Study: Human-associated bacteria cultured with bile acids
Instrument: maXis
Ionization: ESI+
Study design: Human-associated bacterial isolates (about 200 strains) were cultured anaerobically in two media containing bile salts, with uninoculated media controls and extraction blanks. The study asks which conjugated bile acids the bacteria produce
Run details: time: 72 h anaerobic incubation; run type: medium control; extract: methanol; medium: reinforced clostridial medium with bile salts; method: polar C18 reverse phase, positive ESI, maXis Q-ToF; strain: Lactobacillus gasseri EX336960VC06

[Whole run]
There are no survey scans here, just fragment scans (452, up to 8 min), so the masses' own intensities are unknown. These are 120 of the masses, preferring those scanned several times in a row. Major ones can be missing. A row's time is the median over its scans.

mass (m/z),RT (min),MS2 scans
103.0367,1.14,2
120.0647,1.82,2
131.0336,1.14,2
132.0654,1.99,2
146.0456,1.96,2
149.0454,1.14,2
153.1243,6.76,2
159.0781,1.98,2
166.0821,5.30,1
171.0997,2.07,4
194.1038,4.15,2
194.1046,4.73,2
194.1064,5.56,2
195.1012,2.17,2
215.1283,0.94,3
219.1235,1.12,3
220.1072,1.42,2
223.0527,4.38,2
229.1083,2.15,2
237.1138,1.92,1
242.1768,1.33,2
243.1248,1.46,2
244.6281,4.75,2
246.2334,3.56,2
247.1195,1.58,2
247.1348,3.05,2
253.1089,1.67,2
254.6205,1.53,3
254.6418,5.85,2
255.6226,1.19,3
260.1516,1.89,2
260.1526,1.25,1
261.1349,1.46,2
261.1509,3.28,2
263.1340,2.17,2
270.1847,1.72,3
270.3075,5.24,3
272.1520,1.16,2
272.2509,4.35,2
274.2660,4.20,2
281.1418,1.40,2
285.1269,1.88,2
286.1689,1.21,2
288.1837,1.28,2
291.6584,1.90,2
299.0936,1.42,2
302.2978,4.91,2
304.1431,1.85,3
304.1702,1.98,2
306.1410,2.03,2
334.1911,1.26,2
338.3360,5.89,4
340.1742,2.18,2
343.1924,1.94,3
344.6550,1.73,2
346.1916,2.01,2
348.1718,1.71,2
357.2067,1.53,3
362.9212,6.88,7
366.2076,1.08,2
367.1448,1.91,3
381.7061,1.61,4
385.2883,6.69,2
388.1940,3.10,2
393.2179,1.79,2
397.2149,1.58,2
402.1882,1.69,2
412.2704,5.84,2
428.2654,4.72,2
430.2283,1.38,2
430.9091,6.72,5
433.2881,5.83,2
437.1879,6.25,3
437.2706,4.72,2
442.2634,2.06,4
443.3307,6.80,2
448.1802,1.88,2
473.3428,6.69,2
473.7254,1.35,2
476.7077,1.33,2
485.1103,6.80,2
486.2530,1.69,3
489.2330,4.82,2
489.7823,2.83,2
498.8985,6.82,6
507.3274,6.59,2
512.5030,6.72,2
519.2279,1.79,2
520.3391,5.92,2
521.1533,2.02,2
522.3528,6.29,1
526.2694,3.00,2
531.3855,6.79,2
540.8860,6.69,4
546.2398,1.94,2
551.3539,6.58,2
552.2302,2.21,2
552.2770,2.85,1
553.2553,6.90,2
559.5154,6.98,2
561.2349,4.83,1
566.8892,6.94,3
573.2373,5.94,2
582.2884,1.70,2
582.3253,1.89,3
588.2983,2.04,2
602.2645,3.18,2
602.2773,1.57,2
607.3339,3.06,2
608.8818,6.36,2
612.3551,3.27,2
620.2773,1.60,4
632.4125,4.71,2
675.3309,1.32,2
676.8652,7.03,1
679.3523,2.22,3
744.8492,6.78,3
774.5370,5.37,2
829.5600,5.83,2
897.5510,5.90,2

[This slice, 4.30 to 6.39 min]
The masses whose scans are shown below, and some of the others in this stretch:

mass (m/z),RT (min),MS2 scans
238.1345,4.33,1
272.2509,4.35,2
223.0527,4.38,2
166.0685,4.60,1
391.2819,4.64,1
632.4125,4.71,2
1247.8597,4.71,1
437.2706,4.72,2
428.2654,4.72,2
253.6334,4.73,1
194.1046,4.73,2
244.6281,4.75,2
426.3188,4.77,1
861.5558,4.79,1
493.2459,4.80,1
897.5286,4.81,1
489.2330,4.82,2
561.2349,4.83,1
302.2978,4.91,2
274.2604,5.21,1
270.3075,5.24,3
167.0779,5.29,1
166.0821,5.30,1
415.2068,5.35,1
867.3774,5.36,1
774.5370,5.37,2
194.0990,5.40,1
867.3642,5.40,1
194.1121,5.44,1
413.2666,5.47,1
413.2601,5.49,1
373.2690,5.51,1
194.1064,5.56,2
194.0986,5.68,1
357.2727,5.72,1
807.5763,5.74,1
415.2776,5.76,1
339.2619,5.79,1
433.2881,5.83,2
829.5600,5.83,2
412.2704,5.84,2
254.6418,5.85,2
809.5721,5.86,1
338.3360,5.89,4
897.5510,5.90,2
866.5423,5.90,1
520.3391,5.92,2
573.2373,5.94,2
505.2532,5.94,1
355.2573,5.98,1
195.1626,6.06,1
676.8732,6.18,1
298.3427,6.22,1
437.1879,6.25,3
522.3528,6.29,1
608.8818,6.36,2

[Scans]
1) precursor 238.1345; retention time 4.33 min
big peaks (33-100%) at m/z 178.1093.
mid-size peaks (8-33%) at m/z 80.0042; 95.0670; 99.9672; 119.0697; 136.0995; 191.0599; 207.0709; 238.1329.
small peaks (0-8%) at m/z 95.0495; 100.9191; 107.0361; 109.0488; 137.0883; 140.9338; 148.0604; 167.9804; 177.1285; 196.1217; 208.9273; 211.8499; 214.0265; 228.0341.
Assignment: Not annotated.

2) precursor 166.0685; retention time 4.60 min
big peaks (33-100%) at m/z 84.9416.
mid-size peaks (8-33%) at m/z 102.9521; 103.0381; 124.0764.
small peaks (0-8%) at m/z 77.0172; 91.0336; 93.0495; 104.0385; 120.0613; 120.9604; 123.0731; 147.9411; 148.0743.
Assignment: By mass alone: 103.0381 C4H7O3+.

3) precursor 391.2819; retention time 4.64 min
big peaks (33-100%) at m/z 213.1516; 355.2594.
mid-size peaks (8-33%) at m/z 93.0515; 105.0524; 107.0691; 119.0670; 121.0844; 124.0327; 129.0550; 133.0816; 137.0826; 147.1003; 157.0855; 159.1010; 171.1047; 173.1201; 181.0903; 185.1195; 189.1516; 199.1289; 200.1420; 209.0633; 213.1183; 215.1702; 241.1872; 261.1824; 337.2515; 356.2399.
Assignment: Tentative composition C24H39O4+. This scan alone may not settle the call. Some main peaks are unassigned, so the spectrum may be mixed.

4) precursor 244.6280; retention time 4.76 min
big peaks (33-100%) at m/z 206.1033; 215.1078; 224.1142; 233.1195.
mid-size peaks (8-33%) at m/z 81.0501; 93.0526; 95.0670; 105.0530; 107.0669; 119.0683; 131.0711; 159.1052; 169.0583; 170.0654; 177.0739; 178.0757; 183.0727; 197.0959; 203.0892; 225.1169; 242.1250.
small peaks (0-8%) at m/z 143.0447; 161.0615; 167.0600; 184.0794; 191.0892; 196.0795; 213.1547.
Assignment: No confident match or formula.

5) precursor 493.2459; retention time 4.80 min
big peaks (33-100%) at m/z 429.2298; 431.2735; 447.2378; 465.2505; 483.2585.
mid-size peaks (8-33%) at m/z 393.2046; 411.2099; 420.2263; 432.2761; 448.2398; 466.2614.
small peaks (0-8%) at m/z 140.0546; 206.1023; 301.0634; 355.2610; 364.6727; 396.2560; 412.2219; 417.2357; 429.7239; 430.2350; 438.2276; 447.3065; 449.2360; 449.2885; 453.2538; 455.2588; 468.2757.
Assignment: Tentative composition C27H33N4O5+. This scan alone may not settle the call.
Fragment ions: 140.0546 C3H10NO5+; 206.1023 C8H16NO5+; 412.2219 C23H30N3O4+ (loss of C4H3NO); 420.2263 C25H30N3O3+ (loss of C2H3NO2); 429.2298 C26H29N4O2+ (loss of CH2O2 + H2O); 438.2276 C26H32NO5+ (loss of CHN3); 447.2378 C26H31N4O3+ (loss of CH2O2); 465.2505 C26H33N4O4+ (loss of CO)

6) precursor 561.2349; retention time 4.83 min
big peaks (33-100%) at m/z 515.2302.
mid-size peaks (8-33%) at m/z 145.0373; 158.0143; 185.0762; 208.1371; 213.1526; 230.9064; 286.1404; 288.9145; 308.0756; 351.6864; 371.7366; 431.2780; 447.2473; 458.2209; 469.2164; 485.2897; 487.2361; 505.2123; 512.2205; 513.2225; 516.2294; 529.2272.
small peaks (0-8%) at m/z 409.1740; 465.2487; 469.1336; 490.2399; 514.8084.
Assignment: Tentative composition C29H37O11+. This scan alone may not settle the call. Some main peaks are unassigned, so the spectrum may be mixed.

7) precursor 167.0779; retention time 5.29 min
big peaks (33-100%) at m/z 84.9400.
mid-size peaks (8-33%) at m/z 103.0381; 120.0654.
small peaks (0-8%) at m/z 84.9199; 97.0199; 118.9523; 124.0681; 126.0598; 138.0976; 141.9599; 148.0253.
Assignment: By mass alone: 120.0654 C4H10NO3+.

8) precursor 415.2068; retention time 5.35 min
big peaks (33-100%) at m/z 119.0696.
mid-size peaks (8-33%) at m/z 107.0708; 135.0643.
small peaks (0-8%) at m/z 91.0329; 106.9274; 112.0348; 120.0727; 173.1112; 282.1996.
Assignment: Tentative composition C22H32NaO6+. This scan alone may not settle the call.
Fragment ions: 107.0708 C4H11O3+; 119.0696 C5H11O3+; 135.0643 C5H11O4+

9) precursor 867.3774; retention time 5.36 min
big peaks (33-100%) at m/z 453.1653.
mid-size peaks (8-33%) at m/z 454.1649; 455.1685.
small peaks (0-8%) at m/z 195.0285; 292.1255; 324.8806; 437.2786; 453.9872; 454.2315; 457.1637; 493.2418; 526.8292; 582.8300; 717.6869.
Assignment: Tentative composition C44H60NaO16+.

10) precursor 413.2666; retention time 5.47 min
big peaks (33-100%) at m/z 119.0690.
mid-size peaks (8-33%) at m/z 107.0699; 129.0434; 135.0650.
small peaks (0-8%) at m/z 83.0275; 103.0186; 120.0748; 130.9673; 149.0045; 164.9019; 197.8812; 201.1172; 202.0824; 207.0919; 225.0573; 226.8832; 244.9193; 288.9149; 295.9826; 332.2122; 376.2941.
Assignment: Tentative composition C24H38NaO4+. This scan alone may not settle the call.

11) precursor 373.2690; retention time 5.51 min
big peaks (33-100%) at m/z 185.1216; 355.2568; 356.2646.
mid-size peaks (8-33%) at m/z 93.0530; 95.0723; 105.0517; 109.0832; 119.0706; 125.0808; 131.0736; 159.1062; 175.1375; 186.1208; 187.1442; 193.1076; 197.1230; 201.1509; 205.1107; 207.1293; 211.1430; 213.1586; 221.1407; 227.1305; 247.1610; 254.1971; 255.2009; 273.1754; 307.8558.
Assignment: Tentative composition C19H37N2O5+.

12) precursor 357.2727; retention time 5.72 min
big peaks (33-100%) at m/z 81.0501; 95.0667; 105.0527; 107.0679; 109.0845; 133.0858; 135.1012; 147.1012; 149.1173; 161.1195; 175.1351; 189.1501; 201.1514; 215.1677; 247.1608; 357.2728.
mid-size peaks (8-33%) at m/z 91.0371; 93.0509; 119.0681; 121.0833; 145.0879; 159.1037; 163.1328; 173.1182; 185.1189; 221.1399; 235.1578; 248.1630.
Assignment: By mass alone: 163.1328 C8H19O3+, 149.1173 C7H17O3+, 135.1012 C6H15O3+.

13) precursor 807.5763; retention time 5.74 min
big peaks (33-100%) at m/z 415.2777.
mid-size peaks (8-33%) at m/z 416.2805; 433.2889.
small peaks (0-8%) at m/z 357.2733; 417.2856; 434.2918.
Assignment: Composition C48H80NaO8+; not identified further. This scan alone may not settle the call. Some main peaks are unassigned, so the spectrum may be mixed.

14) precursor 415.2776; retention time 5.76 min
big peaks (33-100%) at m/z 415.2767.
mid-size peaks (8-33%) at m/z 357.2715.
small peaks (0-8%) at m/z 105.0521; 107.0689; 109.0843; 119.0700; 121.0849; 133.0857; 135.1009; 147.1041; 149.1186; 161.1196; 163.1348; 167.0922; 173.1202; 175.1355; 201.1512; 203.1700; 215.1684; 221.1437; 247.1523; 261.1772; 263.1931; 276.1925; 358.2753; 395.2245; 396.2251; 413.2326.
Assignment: By mass alone: 135.1009 C6H15O3+, 119.0700 C5H11O3+.

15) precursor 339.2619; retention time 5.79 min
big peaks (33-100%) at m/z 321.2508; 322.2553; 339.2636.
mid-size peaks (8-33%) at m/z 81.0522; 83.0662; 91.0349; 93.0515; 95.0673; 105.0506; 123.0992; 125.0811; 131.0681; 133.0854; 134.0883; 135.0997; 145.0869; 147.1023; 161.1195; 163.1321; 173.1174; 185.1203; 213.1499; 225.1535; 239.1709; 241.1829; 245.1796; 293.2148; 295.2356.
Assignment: Losses from the precursor: H2O to 321.2508. By mass alone: 163.1321 C8H19O3+, 147.1023 C7H15O3+.

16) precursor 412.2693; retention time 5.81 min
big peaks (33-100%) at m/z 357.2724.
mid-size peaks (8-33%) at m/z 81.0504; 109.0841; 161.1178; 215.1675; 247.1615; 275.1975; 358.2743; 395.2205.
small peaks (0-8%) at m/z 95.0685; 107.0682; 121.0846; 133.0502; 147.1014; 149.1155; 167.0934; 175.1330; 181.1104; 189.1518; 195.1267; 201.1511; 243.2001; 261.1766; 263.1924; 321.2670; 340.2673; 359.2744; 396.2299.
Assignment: Tentative composition C22H38NO6+. This scan alone may not settle the call. Some main peaks are unassigned, so the spectrum may be mixed.

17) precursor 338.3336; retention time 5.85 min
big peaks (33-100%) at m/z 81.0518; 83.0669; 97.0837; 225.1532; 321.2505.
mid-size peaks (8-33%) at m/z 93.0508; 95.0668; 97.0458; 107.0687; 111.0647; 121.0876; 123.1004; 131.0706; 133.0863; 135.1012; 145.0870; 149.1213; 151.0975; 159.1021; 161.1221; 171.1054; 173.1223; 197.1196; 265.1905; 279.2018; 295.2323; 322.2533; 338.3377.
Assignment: By mass alone: 135.1012 C6H15O3+, 133.0863 C6H13O3+, 131.0706 C6H11O3+.

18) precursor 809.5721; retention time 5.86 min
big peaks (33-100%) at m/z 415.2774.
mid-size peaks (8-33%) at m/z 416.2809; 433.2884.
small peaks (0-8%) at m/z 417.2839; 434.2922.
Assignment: Tentative composition C48H80NaO8+. What was isolated is the M+2 isotope of that ion.

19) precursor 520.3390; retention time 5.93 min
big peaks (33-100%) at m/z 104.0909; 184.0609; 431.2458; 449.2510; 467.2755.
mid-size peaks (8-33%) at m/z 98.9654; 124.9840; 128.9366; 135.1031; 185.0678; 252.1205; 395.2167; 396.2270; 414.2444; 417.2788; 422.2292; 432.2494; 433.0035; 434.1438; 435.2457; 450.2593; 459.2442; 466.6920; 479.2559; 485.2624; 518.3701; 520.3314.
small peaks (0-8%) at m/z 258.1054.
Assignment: Composition C26H51NO7P+; not identified further. This scan alone may not settle the call.

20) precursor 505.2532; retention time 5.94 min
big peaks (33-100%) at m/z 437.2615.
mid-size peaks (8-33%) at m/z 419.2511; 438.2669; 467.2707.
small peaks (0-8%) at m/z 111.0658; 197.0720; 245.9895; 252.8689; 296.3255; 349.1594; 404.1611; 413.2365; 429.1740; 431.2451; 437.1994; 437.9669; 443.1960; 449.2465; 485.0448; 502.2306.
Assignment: Losses from the precursor: C3H2O3 to 419.2511. By mass alone: 111.0658 C4H7N4+.

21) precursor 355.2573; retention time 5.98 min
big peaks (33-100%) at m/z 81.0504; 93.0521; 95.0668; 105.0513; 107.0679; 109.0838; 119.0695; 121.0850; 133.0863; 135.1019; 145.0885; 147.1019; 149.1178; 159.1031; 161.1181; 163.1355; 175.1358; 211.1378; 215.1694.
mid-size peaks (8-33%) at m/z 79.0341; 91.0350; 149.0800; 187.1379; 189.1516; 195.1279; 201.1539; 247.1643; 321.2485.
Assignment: By mass alone: 161.1181 C8H17O3+, 149.1178 C7H17O3+, 147.1019 C7H15O3+, 135.1019 C6H15O3+, 133.0863 C6H13O3+, 121.0850 C5H13O3+, 119.0695 C5H11O3+.

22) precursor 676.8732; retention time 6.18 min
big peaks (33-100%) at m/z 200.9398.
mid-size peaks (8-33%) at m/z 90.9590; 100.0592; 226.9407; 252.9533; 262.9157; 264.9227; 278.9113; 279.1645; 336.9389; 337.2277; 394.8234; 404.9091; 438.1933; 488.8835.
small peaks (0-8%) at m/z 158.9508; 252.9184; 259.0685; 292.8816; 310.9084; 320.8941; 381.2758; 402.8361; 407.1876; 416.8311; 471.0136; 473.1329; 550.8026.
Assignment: Likely inorganic or metal-containing ion.

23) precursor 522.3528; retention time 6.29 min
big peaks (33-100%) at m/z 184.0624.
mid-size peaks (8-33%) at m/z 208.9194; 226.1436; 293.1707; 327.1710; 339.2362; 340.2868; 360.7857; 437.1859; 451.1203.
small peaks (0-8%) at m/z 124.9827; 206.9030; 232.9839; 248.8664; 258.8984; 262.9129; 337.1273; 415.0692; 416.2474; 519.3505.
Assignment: Tentative composition C26H53NO7P+. This scan alone may not settle the call. Some main peaks are unassigned, so the spectrum may be mixed.

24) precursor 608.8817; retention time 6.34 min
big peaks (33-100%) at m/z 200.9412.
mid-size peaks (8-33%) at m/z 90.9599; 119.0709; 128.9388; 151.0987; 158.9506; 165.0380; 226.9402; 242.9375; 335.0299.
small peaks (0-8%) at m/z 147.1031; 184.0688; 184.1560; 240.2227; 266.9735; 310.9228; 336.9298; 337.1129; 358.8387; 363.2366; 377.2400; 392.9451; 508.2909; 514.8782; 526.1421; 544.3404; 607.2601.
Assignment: Likely inorganic or metal-containing ion. This scan alone may not settle the call.

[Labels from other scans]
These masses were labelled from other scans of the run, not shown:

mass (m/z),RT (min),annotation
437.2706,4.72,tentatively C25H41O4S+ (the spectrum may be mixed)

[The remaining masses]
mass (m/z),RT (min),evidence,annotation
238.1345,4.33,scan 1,not assigned
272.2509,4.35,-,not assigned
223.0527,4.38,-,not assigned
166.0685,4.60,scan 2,not assigned
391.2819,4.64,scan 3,tentatively C24H39O4+ (the spectrum may be mixed)
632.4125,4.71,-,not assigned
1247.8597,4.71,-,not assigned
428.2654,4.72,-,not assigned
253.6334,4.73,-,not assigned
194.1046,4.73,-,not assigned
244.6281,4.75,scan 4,not assigned
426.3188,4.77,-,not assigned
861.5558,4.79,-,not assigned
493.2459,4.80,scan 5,tentatively C27H33N4O5+
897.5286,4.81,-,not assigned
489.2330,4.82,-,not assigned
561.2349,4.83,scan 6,tentatively C29H37O11+ (the spectrum may be mixed)
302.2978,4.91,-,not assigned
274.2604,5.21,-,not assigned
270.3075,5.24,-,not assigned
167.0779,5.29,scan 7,not assigned
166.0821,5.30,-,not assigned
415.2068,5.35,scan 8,tentatively C22H32NaO6+
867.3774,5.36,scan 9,tentatively C44H60NaO16+
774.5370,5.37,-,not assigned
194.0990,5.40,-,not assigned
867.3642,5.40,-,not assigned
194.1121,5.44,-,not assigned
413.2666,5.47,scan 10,tentatively C24H38NaO4+
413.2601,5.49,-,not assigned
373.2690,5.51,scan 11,tentatively C19H37N2O5+
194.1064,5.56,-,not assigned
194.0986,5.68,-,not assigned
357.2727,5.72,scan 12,not assigned
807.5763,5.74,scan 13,probably C48H80NaO8+ (the spectrum may be mixed)
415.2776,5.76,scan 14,not assigned
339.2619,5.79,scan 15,not assigned
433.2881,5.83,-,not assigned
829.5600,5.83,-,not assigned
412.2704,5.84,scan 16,tentatively C22H38NO6+ (the spectrum may be mixed)
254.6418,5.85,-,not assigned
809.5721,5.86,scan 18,perhaps an isotope peak of C48H80NaO8+
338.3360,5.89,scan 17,not assigned
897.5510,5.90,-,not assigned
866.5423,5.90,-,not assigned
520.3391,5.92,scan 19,probably C26H51NO7P+
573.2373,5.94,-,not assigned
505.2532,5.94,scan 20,not assigned
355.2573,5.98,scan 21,not assigned
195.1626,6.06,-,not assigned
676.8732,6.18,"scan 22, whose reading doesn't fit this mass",not assigned
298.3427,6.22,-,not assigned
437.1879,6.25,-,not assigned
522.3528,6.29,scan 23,tentatively C26H53NO7P+ (the spectrum may be mixed)
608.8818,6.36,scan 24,probably an inorganic or metal-containing ion